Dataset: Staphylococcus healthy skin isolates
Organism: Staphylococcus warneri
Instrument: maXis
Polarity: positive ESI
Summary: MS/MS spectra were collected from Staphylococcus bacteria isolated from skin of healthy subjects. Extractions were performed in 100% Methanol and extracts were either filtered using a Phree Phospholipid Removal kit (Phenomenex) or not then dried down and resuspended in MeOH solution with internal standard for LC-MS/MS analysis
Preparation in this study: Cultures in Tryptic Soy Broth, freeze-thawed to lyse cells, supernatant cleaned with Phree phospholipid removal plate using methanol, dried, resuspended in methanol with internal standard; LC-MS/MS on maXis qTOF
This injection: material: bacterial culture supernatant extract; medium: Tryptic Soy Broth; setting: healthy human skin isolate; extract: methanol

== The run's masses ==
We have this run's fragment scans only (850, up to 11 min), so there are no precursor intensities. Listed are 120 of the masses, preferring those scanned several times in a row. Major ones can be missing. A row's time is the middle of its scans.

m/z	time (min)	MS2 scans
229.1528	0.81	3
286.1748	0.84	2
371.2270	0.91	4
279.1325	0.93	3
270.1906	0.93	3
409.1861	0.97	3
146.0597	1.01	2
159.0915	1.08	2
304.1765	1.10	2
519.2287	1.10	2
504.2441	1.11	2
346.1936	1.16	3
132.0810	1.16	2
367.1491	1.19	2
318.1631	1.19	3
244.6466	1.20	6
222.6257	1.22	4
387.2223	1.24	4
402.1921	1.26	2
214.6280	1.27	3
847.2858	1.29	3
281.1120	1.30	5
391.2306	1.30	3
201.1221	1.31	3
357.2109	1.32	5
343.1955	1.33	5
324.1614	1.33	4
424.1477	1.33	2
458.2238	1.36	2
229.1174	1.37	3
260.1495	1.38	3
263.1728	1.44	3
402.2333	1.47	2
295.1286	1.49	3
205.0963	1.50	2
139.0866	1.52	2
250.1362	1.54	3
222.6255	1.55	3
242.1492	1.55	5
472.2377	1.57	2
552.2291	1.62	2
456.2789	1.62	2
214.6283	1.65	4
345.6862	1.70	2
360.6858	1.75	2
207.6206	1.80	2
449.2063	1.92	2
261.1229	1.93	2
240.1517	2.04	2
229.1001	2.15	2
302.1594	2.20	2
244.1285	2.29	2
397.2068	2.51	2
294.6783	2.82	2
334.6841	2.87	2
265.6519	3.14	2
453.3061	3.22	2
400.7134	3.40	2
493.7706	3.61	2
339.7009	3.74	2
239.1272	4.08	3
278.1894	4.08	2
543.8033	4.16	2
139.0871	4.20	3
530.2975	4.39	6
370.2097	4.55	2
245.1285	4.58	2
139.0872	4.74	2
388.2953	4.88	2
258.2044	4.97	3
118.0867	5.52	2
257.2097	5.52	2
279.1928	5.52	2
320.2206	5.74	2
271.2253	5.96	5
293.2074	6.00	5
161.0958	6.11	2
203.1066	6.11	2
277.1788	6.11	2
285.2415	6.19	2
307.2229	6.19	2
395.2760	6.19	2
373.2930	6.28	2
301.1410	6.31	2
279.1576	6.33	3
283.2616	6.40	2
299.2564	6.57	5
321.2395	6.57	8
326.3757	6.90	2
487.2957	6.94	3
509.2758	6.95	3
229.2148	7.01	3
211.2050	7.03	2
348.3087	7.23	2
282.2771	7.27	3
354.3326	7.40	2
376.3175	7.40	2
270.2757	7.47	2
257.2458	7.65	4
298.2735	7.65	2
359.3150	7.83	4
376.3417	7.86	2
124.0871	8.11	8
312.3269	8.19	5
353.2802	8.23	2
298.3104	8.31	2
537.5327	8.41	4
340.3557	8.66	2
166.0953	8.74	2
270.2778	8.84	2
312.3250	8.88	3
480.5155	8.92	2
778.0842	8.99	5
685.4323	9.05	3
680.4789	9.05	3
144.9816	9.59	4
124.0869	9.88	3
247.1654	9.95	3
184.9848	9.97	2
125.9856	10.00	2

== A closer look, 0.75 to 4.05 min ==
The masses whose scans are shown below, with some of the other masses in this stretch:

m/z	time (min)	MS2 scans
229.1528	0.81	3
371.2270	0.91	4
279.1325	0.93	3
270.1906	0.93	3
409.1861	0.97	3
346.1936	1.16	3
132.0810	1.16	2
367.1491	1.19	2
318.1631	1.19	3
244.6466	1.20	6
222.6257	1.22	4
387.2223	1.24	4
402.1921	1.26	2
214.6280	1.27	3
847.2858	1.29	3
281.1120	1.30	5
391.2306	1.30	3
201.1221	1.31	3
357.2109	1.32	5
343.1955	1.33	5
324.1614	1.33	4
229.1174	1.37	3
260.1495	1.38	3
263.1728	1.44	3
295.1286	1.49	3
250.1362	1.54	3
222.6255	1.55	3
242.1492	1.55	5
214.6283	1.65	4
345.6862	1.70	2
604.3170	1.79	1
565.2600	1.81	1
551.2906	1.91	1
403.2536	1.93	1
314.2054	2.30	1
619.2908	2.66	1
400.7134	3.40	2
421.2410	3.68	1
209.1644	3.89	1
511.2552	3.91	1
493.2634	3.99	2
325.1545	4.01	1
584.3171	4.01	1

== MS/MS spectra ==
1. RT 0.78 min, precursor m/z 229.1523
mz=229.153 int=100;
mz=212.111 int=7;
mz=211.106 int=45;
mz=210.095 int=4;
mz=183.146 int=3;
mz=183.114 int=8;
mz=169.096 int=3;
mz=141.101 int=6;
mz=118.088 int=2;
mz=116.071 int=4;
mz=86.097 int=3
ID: The ion is C11H21N2O3+. This scan alone may not settle the call.

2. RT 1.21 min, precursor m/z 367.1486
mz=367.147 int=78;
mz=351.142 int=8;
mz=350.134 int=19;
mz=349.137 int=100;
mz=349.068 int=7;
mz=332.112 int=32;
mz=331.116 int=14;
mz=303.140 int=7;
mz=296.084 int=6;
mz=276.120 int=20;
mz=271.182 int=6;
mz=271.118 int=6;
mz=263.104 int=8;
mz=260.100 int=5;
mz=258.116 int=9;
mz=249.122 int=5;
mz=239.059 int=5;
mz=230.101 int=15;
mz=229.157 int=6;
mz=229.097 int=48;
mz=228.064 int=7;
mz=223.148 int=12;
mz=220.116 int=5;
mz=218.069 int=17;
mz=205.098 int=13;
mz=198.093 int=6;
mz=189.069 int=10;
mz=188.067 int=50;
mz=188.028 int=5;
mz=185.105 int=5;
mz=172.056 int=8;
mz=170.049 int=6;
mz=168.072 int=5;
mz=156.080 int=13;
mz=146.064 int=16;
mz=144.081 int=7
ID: Best ion formula, uncertain: C17H23N2O7+. This scan alone may not settle the call. Confidence 0.73.
Fragment ions:
144.081: C10H10N+
156.080: C11H10N+
198.093: C13H12NO+ (loss of C4H11NO6)
205.098: C11H13N2O2+ (loss of C6H10O5)
220.116: C9H18NO5+ (loss of C8H5NO2)
229.097: C13H13N2O2+ (loss of C4H10O5)
249.122: C13H17N2O3+ (loss of C4H6O4)
263.104: C13H15N2O4+ (loss of C4H8O3)
271.118: C13H19O6+ (loss of C4H4N2O)
332.112: C17H18NO6+ (loss of H2O + NH3)
349.137: C17H21N2O6+ (loss of H2O)
367.147: C17H23N2O7+ precursor

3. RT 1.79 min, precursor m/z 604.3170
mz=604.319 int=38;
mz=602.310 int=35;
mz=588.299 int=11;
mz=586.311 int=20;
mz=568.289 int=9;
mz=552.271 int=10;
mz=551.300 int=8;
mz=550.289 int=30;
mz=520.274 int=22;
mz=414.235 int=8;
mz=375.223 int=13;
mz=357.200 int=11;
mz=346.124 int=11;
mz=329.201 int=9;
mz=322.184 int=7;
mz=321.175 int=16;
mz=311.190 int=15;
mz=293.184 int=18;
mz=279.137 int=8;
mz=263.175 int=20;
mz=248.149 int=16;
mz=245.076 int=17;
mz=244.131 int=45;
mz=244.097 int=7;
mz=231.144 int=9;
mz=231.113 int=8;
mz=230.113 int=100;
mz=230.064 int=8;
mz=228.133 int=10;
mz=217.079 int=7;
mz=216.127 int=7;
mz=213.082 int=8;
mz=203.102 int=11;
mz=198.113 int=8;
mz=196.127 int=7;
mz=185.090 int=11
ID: Precursor loses H2O to 586.311, 3 H2O to 550.289.

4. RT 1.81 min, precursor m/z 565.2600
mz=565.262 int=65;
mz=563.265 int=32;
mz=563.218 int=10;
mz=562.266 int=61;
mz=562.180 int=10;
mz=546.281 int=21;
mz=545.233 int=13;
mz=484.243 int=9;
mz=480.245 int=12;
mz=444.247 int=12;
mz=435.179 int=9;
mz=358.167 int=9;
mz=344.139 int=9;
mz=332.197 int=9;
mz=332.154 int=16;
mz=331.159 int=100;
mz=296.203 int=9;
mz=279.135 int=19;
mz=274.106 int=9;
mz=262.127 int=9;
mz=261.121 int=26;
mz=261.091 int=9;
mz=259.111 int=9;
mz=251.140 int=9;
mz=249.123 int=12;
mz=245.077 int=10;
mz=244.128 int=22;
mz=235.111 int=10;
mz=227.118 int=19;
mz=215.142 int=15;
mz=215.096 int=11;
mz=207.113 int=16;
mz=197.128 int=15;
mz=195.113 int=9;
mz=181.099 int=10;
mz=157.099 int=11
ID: Likely formula C25H36N6O9 ([M+H]+, ion C25H37N6O9+). Confidence 0.89. Class: Polypeptides. This scan alone may not settle the call.
Fragment ions:
157.099: C7H13N2O2+
181.099: C14H13+
195.113: C10H15N2O2+
197.128: C10H17N2O2+
207.113: C11H15N2O2+
215.142: C15H19O+
227.118: C14H15N2O+
235.111: C17H15O+
244.128: C10H18N3O4+
249.123: C13H17N2O3+
332.154: C12H22N5O6+
344.139: C9H22N5O9+
480.245: C22H34N5O7+ (loss of C3H3NO2)
484.243: C21H34N5O8+ (loss of C4H3NO)
565.262: C25H37N6O9+ precursor

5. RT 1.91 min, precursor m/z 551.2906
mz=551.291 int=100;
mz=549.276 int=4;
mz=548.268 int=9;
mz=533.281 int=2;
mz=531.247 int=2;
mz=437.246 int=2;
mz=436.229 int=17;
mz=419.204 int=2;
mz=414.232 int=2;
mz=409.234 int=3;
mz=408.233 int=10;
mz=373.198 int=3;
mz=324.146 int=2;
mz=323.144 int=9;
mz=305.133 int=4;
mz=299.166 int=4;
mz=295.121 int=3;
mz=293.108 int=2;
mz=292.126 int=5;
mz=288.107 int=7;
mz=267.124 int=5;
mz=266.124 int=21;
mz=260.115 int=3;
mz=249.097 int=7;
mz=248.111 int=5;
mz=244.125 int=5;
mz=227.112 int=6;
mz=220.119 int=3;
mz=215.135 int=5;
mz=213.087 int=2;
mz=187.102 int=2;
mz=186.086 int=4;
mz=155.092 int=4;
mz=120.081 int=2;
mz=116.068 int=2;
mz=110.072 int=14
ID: Likely formula C24H38N8O7 ([M+H]+, ion C24H39N8O7+). Confidence 0.84. Class: Polypeptides. This scan alone may not settle the call.
Fragment ions:
110.072: C5H8N3+
120.081: C8H10N+
155.092: C6H11N4O+
186.086: C7H12N3O3+
244.125: C5H18N5O6+
408.233: C18H30N7O4+ (loss of C6H9NO3)
414.232: C18H32N5O6+ (loss of C6H7N3O)
533.281: C24H37N8O6+ (loss of H2O)
551.291: C24H39N8O7+ precursor
Chance of each structure for C24H38N8O7 [M+H]+:
7% CCC(C)C(NC(=O)CNC(=O)C(CCC(N)=O)NC(=O)C(N)Cc1cnc[nH]1)C(=O)N1CCCC1C(=O)O (in silico)
3% CC(C)CC(NC(=O)CNC(=O)C(CCC(N)=O)NC(=O)C(N)Cc1cnc[nH]1)C(=O)N1CCCC1C(=O)O (in silico)
90% none of these

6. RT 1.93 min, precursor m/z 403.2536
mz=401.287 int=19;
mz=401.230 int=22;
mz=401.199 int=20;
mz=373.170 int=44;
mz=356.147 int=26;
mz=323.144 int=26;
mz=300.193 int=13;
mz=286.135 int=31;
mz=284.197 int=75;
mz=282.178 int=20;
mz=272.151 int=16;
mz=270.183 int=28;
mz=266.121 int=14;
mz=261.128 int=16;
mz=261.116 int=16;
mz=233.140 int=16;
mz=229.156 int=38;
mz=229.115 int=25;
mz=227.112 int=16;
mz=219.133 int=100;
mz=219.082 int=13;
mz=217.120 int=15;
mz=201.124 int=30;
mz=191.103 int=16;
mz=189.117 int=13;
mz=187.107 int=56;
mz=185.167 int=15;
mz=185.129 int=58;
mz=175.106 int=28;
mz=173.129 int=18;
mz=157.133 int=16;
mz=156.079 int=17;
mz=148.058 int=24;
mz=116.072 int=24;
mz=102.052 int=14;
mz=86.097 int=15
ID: Likely formula C18H34N4O6 ([M+H]+, ion C18H35N4O6+). This scan alone may not settle the call. Confidence 0.89.
Fragment ions:
86.097: C5H12N+
116.072: C5H10NO2+
156.079: C11H10N+
157.133: C8H17N2O+
173.129: C8H17N2O2+
175.106: C7H15N2O3+
185.129: C9H17N2O2+
187.107: C8H15N2O3+
191.103: C7H15N2O4+
201.124: C9H17N2O3+
219.082: C16H11O+
219.133: C9H19N2O4+ (loss of C9H16N2O2)
227.112: C9H15N4O3+ (loss of C9H20O3)
229.115: C5H17N4O6+ (loss of C13H18)
233.140: C11H21O5+ (loss of C7H14N4O)
261.116: C9H17N4O5+ (loss of C9H18O)
270.183: C13H24N3O3+ (loss of C5H11NO3)
284.197: C14H26N3O3+ (loss of C4H9NO3)
300.193: C14H26N3O4+ (loss of C4H9NO2)

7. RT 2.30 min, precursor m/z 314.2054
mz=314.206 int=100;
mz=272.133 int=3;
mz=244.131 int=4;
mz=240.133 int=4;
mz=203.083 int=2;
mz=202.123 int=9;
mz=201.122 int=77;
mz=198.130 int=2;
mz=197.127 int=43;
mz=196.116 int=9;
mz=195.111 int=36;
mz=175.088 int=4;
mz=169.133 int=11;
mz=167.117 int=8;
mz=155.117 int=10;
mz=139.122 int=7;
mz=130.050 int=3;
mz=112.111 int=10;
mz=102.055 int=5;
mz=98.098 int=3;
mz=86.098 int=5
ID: Likely formula C15H27N3O4 ([M+H]+, ion C15H28N3O4+). Confidence 0.75.
Fragment ions:
86.098: C5H12N+
102.055: C4H8NO2+
112.111: C7H14N+
139.122: C8H15N2+ (loss of C7H13NO4)
155.117: C8H15N2O+ (loss of C7H13NO3)
167.117: C9H15N2O+ (loss of C6H13NO3)
169.133: C9H17N2O+ (loss of C6H11NO3)
195.111: C10H15N2O2+ (loss of C5H13NO2)
197.127: C10H17N2O2+ (loss of C5H11NO2)
201.122: C9H17N2O3+ (loss of C6H11NO)
240.133: C11H18N3O3+ (loss of C4H10O)
244.131: C10H18N3O4+ (loss of C5H10)
314.206: C15H28N3O4+ precursor

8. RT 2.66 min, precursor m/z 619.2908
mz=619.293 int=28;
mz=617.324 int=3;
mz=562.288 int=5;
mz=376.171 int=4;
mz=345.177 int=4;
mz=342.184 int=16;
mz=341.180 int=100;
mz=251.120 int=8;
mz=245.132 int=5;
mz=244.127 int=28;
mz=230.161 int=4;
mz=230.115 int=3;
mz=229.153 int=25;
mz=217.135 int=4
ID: Likely formula C29H42N6O7S ([M+H]+, ion C29H43N6O7S+). Confidence 0.87. Class: Polypeptides.
Fragment ions:
229.153: C11H21N2O3+
230.161: C9H20N5O2+
619.293: C29H43N6O7S+ precursor
Chance of each structure for C29H42N6O7S [M+H]+:
16% CSCCC(N)C(=O)NC(Cc1ccccc1)C(=O)N1CCCC1C(=O)N1CCCC1C(=O)NC(CCC(N)=O)C(=O)O (in silico)
4% CSCCC(NC(=O)C(N)Cc1ccccc1)C(=O)N1CCCC1C(=O)N1CCCC1C(=O)NC(CCC(N)=O)C(=O)O (in silico)
80% none of these

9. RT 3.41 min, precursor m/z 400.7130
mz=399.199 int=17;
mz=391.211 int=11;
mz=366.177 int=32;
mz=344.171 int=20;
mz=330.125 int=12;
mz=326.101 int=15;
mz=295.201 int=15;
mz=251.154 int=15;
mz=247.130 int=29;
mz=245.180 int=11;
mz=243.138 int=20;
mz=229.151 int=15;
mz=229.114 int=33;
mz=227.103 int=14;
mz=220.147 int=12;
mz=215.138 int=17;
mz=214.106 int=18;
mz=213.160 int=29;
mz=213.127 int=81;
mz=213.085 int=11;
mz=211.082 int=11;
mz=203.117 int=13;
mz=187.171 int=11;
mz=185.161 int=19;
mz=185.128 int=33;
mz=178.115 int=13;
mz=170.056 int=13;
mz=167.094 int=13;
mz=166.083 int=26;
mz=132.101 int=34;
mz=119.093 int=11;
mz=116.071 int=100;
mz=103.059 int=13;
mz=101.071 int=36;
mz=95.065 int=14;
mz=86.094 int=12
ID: Small ions: 116.071 C5H10NO2+, 101.071 C4H9N2O+.

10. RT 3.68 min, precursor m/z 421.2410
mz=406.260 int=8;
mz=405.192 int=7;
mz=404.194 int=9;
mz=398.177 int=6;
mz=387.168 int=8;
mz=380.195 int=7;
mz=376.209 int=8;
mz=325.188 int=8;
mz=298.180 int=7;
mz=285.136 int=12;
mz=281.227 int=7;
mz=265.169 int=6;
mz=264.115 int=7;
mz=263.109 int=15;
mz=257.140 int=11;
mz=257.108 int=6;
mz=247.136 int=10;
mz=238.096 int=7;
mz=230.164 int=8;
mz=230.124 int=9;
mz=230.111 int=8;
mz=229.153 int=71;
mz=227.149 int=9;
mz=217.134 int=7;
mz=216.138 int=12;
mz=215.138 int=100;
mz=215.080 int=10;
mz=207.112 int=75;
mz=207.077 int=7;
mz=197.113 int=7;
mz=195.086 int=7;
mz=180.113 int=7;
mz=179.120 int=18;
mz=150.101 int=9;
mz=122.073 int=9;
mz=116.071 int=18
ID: Likely formula C21H32N4O5 ([M+H]+, ion C21H33N4O5+). This scan alone may not settle the call. Confidence 0.73.
Fragment ions:
116.071: C5H10NO2+
150.101: C8H12N3+
180.113: C9H14N3O+
195.086: C8H11N4O2+
197.113: C6H17N2O5+
207.077: C10H11N2O3+
207.112: C11H15N2O2+
215.138: C10H19N2O3+
216.138: C14H18NO+
217.134: C13H17N2O+
227.149: C10H19N4O2+ (loss of C11H14O3)
229.153: C11H21N2O3+ (loss of C10H12N2O2)
230.111: C9H16N3O4+ (loss of C12H17NO)
230.164: C14H20N3+ (loss of C7H13NO5)
263.109: C18H15O2+
265.169: C18H21N2+
298.180: C19H24NO2+ (loss of C2H9N3O3)

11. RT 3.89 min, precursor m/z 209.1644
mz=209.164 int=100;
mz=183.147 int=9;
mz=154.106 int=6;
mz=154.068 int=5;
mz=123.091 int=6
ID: Likely formula C12H20N2O ([M+H]+, ion C12H21N2O+). This scan alone may not settle the call. Confidence 0.88.
Fragment ions:
123.091: C7H11N2+ (loss of C5H10O)
183.147: C10H19N2O+ (loss of C2H2)
209.164: C12H21N2O+ precursor
Chance of each structure for C12H20N2O [M+H]+:
9% [4-[butyl(methyl)amino]-6-methyl-3-pyridinyl]methanol, CCCCN(C)c1cc(C)ncc1CO
9% Cc1cc(N(C)CC(C)C)c(CO)cn1
82% none of these

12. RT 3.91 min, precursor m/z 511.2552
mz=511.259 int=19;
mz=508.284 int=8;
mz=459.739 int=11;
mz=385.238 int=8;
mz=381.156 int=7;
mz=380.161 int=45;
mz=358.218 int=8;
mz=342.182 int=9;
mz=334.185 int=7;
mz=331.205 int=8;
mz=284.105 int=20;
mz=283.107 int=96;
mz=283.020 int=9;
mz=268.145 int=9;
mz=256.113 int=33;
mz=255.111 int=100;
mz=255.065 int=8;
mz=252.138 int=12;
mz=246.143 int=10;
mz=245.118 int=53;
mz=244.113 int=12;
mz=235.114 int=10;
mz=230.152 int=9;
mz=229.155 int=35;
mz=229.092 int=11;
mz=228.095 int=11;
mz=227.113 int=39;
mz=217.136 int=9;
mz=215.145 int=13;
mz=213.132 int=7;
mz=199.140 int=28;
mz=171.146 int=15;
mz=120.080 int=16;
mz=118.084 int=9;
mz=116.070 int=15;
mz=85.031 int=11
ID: Best ion formula, uncertain: C27H35N4O6+. Confidence 0.64.
Fragment ions:
116.070: C5H10NO2+
120.080: C8H10N+
215.145: C15H19O+
217.136: C13H17N2O+
227.113: C9H15N4O3+
228.095: C9H14N3O4+
229.092: C8H13N4O4+
229.155: C11H21N2O3+
230.152: C15H20NO+
235.114: C17H15O+
244.113: C18H14N+
245.118: C15H17O3+
246.143: C10H20N3O4+
252.138: C17H18NO+
268.145: C16H18N3O+
283.107: C16H15N2O3+
284.105: C15H14N3O3+
511.259: C27H35N4O6+ precursor

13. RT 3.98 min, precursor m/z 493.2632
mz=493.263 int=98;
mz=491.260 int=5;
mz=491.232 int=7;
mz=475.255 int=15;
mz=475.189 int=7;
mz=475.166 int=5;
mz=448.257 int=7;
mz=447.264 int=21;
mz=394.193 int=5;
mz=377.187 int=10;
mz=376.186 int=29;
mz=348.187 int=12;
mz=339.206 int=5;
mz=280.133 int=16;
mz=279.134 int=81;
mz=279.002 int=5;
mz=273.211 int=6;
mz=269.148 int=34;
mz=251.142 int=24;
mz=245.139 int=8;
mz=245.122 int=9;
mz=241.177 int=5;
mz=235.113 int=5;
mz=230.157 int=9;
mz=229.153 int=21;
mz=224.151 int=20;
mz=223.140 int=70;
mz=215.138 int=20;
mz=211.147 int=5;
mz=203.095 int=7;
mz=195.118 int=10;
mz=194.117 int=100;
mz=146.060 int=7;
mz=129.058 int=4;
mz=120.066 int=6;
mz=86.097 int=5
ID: Likely formula C24H36N4O7 ([M+H]+, ion C24H37N4O7+). Confidence 0.83.
Fragment ions:
86.097: C5H12N+
120.066: C4H10NO3+
146.060: C9H8NO+
194.117: C11H16NO2+
211.147: C16H19+
215.138: C10H19N2O3+
223.140: C7H19N4O4+
224.151: C9H22NO5+
229.153: C11H21N2O3+
235.113: C17H15O+
241.177: C14H25O3+
245.122: C9H17N4O4+
251.142: C18H19O+
279.134: C14H19N2O4+
376.186: C19H26N3O5+ (loss of C5H11NO2)
394.193: C19H28N3O6+ (loss of C5H9NO)
447.264: C23H35N4O5+ (loss of CH2O2)
475.255: C24H35N4O6+ (loss of H2O)

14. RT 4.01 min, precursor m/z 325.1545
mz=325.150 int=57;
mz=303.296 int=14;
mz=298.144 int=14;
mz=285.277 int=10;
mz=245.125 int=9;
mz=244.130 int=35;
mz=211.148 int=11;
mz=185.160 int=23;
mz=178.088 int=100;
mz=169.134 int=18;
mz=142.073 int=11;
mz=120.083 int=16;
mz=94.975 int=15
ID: Best ion formula, uncertain: C19H21N2O3+. This scan alone may not settle the call. Some main peaks are unassigned, so the spectrum may be mixed.

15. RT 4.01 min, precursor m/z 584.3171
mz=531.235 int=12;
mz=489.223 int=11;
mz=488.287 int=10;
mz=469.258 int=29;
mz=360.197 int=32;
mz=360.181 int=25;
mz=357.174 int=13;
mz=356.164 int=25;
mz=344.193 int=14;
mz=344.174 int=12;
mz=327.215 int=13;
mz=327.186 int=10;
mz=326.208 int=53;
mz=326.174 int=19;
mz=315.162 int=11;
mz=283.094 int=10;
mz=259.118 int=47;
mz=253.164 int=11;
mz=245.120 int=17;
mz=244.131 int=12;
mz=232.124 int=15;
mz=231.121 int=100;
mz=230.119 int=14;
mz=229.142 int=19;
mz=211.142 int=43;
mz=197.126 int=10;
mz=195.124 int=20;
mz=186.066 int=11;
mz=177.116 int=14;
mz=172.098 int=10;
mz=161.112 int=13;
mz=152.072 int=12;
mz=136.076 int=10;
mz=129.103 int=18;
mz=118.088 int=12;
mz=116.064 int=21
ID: Small ions: 118.088 C5H12NO2+.

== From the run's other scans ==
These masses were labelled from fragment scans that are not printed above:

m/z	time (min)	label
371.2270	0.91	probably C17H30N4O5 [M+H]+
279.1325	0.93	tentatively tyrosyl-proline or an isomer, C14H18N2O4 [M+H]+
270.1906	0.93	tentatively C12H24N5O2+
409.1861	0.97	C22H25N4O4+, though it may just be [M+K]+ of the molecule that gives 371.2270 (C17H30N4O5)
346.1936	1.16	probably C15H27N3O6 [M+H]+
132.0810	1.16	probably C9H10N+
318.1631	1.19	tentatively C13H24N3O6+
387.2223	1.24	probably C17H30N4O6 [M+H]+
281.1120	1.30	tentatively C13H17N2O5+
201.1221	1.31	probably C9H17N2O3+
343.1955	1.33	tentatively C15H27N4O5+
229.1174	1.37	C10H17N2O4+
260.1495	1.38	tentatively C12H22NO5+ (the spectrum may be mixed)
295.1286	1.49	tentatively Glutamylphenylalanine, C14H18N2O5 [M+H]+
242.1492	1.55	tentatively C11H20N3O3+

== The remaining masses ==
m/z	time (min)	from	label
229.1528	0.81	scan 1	probably C11H21N2O3+
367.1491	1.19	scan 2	tentatively C17H23N2O7+
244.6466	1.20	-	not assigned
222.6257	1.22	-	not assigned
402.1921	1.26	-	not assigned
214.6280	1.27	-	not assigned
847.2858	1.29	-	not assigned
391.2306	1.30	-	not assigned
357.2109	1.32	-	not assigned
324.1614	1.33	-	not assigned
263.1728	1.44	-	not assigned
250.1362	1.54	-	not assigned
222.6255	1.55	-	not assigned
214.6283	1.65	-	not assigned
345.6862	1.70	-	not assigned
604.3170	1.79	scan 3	not assigned
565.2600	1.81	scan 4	probably C25H36N6O9 [M+H]+
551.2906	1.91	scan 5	probably C24H38N8O7 [M+H]+
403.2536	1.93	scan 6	probably C18H34N4O6 [M+H]+
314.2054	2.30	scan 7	probably C15H27N3O4 [M+H]+
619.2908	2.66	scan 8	probably C29H42N6O7S [M+H]+
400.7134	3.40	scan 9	not assigned
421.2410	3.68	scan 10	probably C21H32N4O5 [M+H]+
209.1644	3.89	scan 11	probably C12H20N2O [M+H]+
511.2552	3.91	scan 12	tentatively C27H35N4O6+
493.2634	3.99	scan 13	probably C24H36N4O7 [M+H]+
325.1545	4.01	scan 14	tentatively C19H21N2O3+ (the spectrum may be mixed)
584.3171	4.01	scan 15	not assigned